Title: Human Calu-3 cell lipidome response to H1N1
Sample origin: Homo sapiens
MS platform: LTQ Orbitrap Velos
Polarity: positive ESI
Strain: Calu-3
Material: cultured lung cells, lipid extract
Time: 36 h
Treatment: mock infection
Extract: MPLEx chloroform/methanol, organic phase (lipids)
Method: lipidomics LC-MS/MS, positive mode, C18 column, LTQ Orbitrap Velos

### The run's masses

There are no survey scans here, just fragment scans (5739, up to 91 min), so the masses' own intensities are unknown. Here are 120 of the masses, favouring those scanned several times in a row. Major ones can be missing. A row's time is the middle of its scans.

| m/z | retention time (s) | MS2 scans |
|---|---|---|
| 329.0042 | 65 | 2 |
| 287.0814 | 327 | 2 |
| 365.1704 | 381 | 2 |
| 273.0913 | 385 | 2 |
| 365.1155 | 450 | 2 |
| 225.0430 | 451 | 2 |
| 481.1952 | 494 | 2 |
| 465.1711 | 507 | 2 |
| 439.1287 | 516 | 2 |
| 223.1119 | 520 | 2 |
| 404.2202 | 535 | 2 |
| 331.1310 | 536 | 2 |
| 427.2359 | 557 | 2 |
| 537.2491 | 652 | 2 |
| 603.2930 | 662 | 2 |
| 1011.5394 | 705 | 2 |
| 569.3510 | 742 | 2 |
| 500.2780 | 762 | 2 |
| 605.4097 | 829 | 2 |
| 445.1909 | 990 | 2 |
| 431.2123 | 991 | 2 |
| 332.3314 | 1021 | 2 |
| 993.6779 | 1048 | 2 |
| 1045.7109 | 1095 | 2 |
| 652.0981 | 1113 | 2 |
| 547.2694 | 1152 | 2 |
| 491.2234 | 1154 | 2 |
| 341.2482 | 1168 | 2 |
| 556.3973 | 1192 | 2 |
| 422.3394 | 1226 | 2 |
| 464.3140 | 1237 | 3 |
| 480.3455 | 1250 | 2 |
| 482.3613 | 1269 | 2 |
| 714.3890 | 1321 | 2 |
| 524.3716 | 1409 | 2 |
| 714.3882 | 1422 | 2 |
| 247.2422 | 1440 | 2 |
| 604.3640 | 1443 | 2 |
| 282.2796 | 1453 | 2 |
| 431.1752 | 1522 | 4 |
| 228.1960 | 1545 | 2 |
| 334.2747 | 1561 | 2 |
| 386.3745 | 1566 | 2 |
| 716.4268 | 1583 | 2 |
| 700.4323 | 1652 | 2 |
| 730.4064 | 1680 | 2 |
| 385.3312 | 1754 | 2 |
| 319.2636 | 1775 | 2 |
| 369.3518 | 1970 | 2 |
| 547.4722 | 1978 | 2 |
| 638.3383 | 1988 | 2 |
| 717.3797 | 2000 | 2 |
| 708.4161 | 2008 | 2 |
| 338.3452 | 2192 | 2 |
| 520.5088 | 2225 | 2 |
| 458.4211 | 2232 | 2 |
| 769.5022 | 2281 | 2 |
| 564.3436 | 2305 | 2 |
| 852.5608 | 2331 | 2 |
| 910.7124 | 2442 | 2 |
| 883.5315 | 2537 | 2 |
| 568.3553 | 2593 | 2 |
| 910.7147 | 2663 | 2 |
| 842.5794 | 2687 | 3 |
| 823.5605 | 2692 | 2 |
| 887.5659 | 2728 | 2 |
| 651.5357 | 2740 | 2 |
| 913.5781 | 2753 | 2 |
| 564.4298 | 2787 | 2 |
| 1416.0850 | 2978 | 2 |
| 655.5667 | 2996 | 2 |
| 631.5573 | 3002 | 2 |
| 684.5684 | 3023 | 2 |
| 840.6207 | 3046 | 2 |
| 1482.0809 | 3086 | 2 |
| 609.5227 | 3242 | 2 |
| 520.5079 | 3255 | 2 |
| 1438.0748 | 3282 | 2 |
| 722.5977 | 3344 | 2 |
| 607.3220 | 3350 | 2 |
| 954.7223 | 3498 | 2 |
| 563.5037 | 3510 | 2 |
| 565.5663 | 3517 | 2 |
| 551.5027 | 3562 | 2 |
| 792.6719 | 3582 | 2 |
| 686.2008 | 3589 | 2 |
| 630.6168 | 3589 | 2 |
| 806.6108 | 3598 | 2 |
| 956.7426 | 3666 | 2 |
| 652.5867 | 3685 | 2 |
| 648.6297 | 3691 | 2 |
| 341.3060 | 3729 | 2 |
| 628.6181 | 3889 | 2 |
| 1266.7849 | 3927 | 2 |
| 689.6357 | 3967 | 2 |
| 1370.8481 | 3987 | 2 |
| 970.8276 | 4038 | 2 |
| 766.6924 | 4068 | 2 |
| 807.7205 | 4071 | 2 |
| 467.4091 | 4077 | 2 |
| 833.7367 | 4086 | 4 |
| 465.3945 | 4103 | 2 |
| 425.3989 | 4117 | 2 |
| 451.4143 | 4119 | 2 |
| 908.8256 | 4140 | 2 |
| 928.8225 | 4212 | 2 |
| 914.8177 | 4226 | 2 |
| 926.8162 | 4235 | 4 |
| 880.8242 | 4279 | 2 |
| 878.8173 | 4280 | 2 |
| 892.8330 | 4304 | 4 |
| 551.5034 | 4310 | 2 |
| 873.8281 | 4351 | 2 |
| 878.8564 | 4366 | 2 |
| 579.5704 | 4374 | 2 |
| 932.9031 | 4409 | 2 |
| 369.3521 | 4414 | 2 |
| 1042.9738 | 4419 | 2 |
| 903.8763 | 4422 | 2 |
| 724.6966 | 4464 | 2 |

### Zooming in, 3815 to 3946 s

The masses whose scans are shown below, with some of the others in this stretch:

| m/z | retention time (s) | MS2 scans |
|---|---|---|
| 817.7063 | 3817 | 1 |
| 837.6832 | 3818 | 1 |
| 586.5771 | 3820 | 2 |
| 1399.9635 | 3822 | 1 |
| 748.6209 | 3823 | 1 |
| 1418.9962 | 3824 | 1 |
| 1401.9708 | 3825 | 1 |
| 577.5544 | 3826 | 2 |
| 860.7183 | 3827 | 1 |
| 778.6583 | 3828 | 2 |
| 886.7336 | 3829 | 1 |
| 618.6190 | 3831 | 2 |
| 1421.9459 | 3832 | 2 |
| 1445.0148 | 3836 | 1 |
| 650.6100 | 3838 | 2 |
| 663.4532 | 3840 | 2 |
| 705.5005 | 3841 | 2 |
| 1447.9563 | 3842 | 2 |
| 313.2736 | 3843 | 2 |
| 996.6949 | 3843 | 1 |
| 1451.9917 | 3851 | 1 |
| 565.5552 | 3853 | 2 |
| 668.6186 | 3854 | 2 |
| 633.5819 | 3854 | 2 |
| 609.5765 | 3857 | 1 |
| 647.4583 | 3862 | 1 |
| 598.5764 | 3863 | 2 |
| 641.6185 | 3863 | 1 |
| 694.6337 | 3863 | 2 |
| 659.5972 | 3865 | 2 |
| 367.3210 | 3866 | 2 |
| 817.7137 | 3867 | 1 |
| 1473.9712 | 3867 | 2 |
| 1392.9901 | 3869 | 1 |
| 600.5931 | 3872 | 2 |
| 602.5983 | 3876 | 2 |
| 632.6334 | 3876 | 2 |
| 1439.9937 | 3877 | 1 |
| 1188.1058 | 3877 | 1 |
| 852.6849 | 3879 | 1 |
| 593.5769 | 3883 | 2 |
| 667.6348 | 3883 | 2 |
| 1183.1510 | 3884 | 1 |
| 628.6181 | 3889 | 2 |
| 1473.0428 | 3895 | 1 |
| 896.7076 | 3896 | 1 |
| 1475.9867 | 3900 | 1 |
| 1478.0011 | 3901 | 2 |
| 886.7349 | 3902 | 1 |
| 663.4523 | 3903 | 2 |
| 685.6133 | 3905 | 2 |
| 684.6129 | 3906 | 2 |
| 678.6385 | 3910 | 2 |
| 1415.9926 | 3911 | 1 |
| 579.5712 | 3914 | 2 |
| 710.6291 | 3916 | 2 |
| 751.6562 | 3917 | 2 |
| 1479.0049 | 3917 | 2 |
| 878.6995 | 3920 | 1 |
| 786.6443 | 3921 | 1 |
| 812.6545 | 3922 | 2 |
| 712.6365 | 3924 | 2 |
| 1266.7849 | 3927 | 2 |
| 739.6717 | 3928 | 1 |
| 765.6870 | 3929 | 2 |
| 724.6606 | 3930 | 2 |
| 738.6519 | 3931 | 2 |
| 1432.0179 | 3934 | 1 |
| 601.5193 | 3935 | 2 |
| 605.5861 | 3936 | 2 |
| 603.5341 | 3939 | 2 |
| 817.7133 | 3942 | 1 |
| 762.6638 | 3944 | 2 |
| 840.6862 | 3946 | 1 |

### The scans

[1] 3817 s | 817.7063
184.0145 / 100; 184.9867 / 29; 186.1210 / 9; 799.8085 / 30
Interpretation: Best ion formula, uncertain: C47H96N2O6P+. The selected precursor is its M+2 isotope peak.

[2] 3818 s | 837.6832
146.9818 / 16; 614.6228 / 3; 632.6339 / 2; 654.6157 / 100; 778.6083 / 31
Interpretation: Likely the lipid SM 42:1;O2 (C47H95N2O6P, [M+Na]+). Estimated probability 0.83.
Peak formulas, by exact mass: m/z 778.6083 C44H86NNaO6P+ (loss of C3H9N) | m/z 654.6157 C42H81NNaO2+ | m/z 146.9818 C2H5NaO4P+

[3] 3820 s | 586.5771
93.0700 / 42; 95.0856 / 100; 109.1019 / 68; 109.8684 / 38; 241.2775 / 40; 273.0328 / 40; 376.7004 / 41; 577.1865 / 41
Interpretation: Best ion formula, uncertain: C36H76NO4+. Estimated probability 0.77.
Peak formulas, by exact mass: m/z 109.1019 C8H13+ | m/z 95.0856 C7H11+ | m/z 93.0700 C7H9+

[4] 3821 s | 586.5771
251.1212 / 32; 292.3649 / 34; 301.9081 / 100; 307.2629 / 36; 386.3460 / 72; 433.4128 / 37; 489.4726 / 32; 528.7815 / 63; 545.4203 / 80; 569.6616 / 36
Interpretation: Best ion formula, uncertain: C36H76NO4+. This scan alone may not settle the call.

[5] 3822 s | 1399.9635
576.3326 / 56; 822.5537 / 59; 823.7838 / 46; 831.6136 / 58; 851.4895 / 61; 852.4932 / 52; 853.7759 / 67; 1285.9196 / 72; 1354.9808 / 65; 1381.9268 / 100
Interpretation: Best ion formula, uncertain: C77H141O17P2+. Another ion of the same compound would help confirm this. Some main peaks are unassigned, so the spectrum may be mixed.

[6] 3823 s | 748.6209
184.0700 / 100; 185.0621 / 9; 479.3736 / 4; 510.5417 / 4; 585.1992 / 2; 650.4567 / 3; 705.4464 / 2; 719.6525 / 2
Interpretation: Best ion formula, uncertain: C42H87NO7P+. This scan alone may not settle the call.

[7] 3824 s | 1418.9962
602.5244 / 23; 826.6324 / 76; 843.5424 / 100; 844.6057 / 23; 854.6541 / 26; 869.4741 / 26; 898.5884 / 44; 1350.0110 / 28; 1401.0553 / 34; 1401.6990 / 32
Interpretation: Best ion formula, uncertain: C77H144NO17P2+. The selected precursor is its M+2 isotope peak.

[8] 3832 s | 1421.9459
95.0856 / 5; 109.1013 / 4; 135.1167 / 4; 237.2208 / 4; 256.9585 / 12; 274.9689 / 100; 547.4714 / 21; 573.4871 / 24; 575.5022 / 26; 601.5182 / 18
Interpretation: A weak lead: CL 68:5, C77H140O17P2, [M+Na]+. Another ion of the same compound would help confirm this. Estimated probability 0.50.
Peak formulas, by exact mass: m/z 274.9689 C3H10NaO9P2+ | m/z 256.9585 C3H8NaO8P2+ | m/z 237.2208 C16H29O+ | m/z 109.1013 C8H13+ | m/z 95.0856 C7H11+

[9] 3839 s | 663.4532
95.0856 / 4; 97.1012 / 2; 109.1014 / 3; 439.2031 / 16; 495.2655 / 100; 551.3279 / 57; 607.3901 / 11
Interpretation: Likely Tris(2,4-di-tert-butylphenyl)phosphate, CC(C)(C)c1ccc(OP(=O)(Oc2ccc(C(C)(C)C)cc2C(C)(C)C)Oc2ccc(C(C)(C)C)cc2C(C)(C)C)c(C(C)(C)C)c1 (C42H63O4P, [M+H]+). Estimated probability 0.80.
Chance of each structure for C42H63O4P [M+H]+: Tris(2,4-di-tert-butylphenyl)phosphate, CC(C)(C)c1ccc(OP(=O)(Oc2ccc(C(C)(C)C)cc2C(C)(C)C)Oc2ccc(C(C)(C)C)cc2C(C)(C)C)c(C(C)(C)C)c1 (0.80) | tris(3,5-ditert-butylphenyl) phosphate, CC(C)(C)c1cc(OP(=O)(Oc2cc(C(C)(C)C)cc(C(C)(C)C)c2)Oc2cc(C(C)(C)C)cc(C(C)(C)C)c2)cc(C(C)(C)C)c1 (0.04) | not listed (0.16)
Peak formulas, by exact mass: m/z 607.3901 C38H56O4P+ (loss of C4H8) | m/z 551.3279 C34H48O4P+ | m/z 495.2655 C30H40O4P+ | m/z 439.2031 C26H32O4P+ | m/z 95.0856 C7H11+

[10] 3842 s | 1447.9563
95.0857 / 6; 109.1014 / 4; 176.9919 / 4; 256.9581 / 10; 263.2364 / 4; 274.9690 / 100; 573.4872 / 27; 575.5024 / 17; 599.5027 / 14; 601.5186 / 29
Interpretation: Best ion formula, uncertain: C79H142NaO17P2+. Estimated probability 0.66.
Peak formulas, by exact mass: m/z 274.9690 C3H10NaO9P2+ | m/z 263.2364 C18H31O+ | m/z 256.9581 C3H8NaO8P2+ | m/z 95.0857 C7H11+

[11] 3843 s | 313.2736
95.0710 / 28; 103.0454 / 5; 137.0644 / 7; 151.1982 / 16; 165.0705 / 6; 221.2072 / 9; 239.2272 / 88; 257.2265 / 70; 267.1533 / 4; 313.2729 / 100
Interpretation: Best ion formula, uncertain: C19H37O3+. This scan alone may not settle the call.

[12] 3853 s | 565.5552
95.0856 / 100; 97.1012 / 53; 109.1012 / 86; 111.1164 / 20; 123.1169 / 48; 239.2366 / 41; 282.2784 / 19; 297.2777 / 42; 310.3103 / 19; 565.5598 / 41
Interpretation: Candidate ion formulas, none certain: C37H73O3+, score 0.78. The first would be C37H72O3 as [M+H]+. Under C37H73O3+: fragment formulas: 297.2777 C19H37O2+, 239.2366 C16H31O+, 123.1169 C9H15+, 111.1164 C8H15+, 109.1012 C8H13+, 97.1012 C7H13+, 95.0856 C7H11+. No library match.

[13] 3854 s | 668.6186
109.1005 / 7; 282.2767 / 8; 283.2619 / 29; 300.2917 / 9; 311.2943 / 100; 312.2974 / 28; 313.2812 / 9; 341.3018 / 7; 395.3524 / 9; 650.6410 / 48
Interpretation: Best ion formula, uncertain: C41H82NO5+.

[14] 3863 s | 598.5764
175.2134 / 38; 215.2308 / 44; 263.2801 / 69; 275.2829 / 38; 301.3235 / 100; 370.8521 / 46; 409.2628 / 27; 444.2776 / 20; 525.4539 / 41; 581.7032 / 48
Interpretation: Best ion formula, uncertain: C37H76NO4+. This scan alone may not settle the call.

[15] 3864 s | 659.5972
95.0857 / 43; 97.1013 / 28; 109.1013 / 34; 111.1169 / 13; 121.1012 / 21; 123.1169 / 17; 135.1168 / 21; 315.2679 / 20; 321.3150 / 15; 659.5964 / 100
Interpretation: Likely formula C43H80O5 ([M+H-H2O]+, ion C43H79O4+). Estimated probability 0.89.
Peak formulas, by exact mass: m/z 659.5964 C43H79O4+ (precursor) | m/z 321.3150 C22H41O+ | m/z 315.2679 C22H35O+ | m/z 135.1168 C10H15+ | m/z 123.1169 C9H15+ | m/z 121.1012 C9H13+ | m/z 111.1169 C8H15+ | m/z 109.1013 C8H13+ | m/z 97.1013 C7H13+ | m/z 95.0857 C7H11+

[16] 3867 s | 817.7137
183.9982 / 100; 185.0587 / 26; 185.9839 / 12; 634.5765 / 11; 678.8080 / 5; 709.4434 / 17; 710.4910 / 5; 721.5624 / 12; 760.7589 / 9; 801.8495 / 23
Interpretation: Best ion formula, uncertain: C47H98N2O6P+. This scan alone may not settle the call. Some main peaks are unassigned, so the spectrum may be mixed.

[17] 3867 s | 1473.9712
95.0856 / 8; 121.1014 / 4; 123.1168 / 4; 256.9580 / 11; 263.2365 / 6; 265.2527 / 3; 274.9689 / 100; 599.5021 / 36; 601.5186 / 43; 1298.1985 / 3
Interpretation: Likely the lipid CL 72:7 (C81H144O17P2, [M+Na]+). Estimated probability 0.72.
Peak formulas, by exact mass: m/z 274.9689 C3H10NaO9P2+ | m/z 263.2365 C18H31O+ | m/z 256.9580 C3H8NaO8P2+ | m/z 123.1168 C9H15+ | m/z 95.0856 C7H11+

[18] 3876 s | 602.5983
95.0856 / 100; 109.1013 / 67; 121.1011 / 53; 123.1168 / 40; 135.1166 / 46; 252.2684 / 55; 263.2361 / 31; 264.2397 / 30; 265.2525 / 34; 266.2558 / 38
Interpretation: Small ions: 135.1166 C10H15+, 123.1168 C9H15+, 121.1011 C9H13+, 109.1013 C8H13+, 95.0856 C7H11+. Formula: undetermined. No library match.

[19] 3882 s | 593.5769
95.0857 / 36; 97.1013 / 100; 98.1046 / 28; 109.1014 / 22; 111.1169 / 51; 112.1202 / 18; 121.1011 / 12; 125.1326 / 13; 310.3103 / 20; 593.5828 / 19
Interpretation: Small ions: 125.1326 C9H17+, 121.1011 C9H13+, 111.1169 C8H15+, 109.1014 C8H13+, 97.1013 C7H13+, 95.0857 C7H11+. Candidate ion formulas, none certain: C41H73N2+, score 0.10. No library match.

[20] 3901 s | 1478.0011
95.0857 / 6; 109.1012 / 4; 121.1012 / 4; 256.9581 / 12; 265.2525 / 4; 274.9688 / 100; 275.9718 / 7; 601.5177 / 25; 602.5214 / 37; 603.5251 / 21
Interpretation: A weak lead: CL 72:5, C81H148O17P2, [M+Na]+. Estimated probability 0.56.
Peak formulas, by exact mass: m/z 274.9688 C3H10NaO9P2+ | m/z 256.9581 C3H8NaO8P2+ | m/z 95.0857 C7H11+

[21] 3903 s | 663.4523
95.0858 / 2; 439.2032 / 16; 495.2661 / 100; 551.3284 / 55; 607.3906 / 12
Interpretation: Likely Tris(2,4-di-tert-butylphenyl)phosphate, CC(C)(C)c1ccc(OP(=O)(Oc2ccc(C(C)(C)C)cc2C(C)(C)C)Oc2ccc(C(C)(C)C)cc2C(C)(C)C)c(C(C)(C)C)c1 (C42H63O4P, [M+H]+). Estimated probability 0.80. Class: Organic phosphoric acids and derivatives.
Chance of each structure for C42H63O4P [M+H]+: Tris(2,4-di-tert-butylphenyl)phosphate, CC(C)(C)c1ccc(OP(=O)(Oc2ccc(C(C)(C)C)cc2C(C)(C)C)Oc2ccc(C(C)(C)C)cc2C(C)(C)C)c(C(C)(C)C)c1 (0.80) | tris(3,5-ditert-butylphenyl) phosphate, CC(C)(C)c1cc(OP(=O)(Oc2cc(C(C)(C)C)cc(C(C)(C)C)c2)Oc2cc(C(C)(C)C)cc(C(C)(C)C)c2)cc(C(C)(C)C)c1 (0.04) | not listed (0.16)
Peak formulas, by exact mass: m/z 607.3906 C38H56O4P+ (loss of C4H8) | m/z 551.3284 C34H48O4P+ | m/z 495.2661 C30H40O4P+ | m/z 439.2032 C26H32O4P+

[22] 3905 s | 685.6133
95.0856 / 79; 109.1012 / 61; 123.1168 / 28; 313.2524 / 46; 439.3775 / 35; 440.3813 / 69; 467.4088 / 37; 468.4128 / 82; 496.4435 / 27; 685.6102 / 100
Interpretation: Best ion formula, uncertain: C45H81O4+. Estimated probability 0.53.
Peak formulas, by exact mass: m/z 685.6102 C45H81O4+ (precursor) | m/z 467.4088 C29H55O4+ | m/z 439.3775 C27H51O4+ | m/z 313.2524 C22H33O+ | m/z 123.1168 C9H15+ | m/z 109.1012 C8H13+ | m/z 95.0856 C7H11+

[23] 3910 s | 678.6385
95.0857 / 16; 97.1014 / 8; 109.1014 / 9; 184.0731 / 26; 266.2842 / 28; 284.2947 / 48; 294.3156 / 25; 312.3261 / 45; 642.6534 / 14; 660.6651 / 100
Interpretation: Small ions: 109.1014 C8H13+, 97.1014 C7H13+, 95.0857 C7H11+. Formula: undetermined. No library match.

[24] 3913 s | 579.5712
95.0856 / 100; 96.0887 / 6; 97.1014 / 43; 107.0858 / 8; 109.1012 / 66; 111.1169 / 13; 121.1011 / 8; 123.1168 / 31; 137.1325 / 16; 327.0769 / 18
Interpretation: Candidate ion formulas, none certain: C38H75O3+, score 0.73. The first would be C38H74O3 as [M+H]+. Under C38H75O3+: assigned ions: 137.1325 C10H17+, 123.1168 C9H15+, 121.1011 C9H13+, 111.1169 C8H15+, 109.1012 C8H13+, 107.0858 C8H11+, 97.1014 C7H13+, 95.0856 C7H11+. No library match.

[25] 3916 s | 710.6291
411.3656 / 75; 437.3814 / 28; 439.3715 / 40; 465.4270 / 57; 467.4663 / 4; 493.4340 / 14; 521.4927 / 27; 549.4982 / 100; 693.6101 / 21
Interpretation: Best ion formula, uncertain: C43H84NO6+.

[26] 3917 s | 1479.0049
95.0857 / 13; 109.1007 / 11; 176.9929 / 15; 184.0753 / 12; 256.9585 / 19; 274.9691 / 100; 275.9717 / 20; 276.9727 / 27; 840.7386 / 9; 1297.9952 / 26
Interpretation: Small ions: 109.1007 C8H13+, 95.0857 C7H11+. Formula: undetermined. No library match.

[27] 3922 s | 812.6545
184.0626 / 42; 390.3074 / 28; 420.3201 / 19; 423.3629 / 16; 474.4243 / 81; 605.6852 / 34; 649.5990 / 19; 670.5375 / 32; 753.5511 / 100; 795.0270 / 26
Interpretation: Best ion formula, uncertain: C47H91NO7P+. This scan alone may not settle the call.

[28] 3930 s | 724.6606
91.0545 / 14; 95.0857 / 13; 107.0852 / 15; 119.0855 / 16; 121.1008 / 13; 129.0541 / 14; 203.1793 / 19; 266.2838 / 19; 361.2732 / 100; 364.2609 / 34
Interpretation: Small ions: 121.1008 C9H13+, 119.0855 C9H11+, 107.0852 C8H11+, 95.0857 C7H11+, 91.0545 C7H7+. Formula: undetermined. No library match.

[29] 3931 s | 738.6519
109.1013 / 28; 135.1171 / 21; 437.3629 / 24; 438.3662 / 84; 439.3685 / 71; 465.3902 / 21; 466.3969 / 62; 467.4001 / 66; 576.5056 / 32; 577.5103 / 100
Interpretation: Small ions: 135.1171 C10H15+, 109.1013 C8H13+. Formula: undetermined. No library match.

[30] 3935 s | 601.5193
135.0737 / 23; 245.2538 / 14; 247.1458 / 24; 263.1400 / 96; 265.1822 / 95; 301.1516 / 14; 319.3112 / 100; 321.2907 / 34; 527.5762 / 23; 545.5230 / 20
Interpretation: Best ion formula, uncertain: C39H69O4+. This scan alone may not settle the call.

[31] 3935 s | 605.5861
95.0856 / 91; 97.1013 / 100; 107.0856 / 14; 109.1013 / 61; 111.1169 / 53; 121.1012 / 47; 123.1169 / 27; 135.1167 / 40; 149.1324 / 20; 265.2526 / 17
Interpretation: Candidate ion formulas, none certain: C40H77O3+, score 0.71. The first would be C40H76O3 as [M+H]+. Under C40H77O3+: assigned ions: 265.2526 C18H33O+, 149.1324 C11H17+, 135.1167 C10H15+, 123.1169 C9H15+, 121.1012 C9H13+, 111.1169 C8H15+, 109.1013 C8H13+, 107.0856 C8H11+, 97.1013 C7H13+, 95.0856 C7H11+. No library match.

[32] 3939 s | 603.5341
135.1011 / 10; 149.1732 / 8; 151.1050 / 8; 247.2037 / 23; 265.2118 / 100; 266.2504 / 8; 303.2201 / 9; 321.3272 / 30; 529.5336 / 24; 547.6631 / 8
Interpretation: Ion formula C39H71O4+; adduct and structure open. This scan alone may not settle the call.

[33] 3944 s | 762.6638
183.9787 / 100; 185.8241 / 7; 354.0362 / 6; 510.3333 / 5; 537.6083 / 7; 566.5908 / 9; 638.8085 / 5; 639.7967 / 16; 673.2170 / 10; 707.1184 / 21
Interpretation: Ion formula C47H88NO6+; adduct and structure open. This scan alone may not settle the call.

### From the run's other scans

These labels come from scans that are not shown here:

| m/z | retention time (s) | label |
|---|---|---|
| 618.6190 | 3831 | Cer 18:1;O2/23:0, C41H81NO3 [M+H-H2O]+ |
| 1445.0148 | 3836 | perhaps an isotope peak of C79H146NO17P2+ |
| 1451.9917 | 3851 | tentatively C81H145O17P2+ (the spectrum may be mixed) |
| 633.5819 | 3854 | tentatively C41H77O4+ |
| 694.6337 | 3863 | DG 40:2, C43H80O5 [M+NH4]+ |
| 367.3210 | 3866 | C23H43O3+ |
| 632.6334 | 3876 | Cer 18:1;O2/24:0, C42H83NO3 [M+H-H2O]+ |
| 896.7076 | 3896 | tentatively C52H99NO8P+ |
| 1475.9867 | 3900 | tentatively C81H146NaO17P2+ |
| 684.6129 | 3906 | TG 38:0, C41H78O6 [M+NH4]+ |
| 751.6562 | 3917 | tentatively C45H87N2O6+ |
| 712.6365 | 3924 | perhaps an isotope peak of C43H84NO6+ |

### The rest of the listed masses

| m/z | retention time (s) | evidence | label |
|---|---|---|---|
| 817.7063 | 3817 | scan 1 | perhaps an isotope peak of C47H96N2O6P+ |
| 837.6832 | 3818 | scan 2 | likely SM 42:1;O2, C47H95N2O6P [M+Na]+ |
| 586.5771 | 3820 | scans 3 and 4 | tentatively C36H76NO4+ |
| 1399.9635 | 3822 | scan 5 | tentatively C77H141O17P2+ (the spectrum may be mixed) |
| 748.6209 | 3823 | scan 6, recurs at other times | tentatively C42H87NO7P+ (perhaps background, or a peak's tail) |
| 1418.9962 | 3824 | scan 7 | perhaps an isotope peak of C77H144NO17P2+ |
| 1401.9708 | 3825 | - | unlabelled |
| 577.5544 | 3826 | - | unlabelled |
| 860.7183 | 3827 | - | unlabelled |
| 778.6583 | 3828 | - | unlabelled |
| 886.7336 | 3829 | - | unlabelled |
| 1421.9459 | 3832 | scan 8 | tentatively CL 68:5, C77H140O17P2 [M+Na]+ |
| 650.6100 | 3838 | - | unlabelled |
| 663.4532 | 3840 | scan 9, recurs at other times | likely Tris(2,4-di-tert-butylphenyl)phosphate, C42H63O4P [M+H]+, usually a lab contaminant (perhaps background, or a peak's tail) |
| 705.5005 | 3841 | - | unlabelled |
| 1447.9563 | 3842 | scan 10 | tentatively C79H142NaO17P2+ |
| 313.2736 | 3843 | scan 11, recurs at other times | tentatively C19H37O3+ (perhaps background, or a peak's tail) |
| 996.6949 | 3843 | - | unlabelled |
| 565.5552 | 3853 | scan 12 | unlabelled |
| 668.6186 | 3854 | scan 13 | tentatively C41H82NO5+ |
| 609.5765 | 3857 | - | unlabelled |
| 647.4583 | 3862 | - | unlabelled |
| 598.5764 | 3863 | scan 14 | tentatively C37H76NO4+ |
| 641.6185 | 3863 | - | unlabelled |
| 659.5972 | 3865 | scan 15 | probably C43H80O5 [M+H-H2O]+ |
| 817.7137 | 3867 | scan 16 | tentatively C47H98N2O6P+ (the spectrum may be mixed) |
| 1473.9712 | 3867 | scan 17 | likely CL 72:7, C81H144O17P2 [M+Na]+ |
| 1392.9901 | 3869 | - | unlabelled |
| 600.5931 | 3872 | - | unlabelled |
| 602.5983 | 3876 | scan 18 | unlabelled |
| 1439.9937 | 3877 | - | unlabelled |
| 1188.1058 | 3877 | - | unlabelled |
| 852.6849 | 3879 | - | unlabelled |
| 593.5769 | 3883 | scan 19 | unlabelled |
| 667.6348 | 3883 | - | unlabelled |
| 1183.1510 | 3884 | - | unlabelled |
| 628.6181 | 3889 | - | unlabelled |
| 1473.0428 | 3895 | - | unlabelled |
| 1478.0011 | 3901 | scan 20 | tentatively CL 72:5, C81H148O17P2 [M+Na]+ |
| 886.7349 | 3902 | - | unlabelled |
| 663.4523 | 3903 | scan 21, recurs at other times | likely Tris(2,4-di-tert-butylphenyl)phosphate, C42H63O4P [M+H]+, usually a lab contaminant (perhaps background, or a peak's tail) |
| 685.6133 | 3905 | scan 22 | tentatively C45H81O4+ |
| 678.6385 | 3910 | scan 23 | unlabelled |
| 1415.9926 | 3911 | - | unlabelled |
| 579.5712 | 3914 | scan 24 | unlabelled |
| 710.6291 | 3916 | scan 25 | tentatively C43H84NO6+ |
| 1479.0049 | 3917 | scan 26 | unlabelled |
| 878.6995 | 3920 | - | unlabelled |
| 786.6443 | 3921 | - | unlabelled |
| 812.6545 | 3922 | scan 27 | tentatively C47H91NO7P+ |
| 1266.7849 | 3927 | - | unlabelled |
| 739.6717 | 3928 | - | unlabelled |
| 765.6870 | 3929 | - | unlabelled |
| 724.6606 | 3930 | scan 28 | unlabelled |
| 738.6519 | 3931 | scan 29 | unlabelled |
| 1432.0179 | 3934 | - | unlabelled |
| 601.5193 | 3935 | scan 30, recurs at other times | tentatively C39H69O4+ (perhaps background, or a peak's tail) |
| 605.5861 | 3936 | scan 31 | unlabelled |
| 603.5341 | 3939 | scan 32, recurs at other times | probably C39H71O4+ (perhaps background, or a peak's tail) |
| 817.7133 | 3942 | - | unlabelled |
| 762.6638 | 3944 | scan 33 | probably C47H88NO6+ |
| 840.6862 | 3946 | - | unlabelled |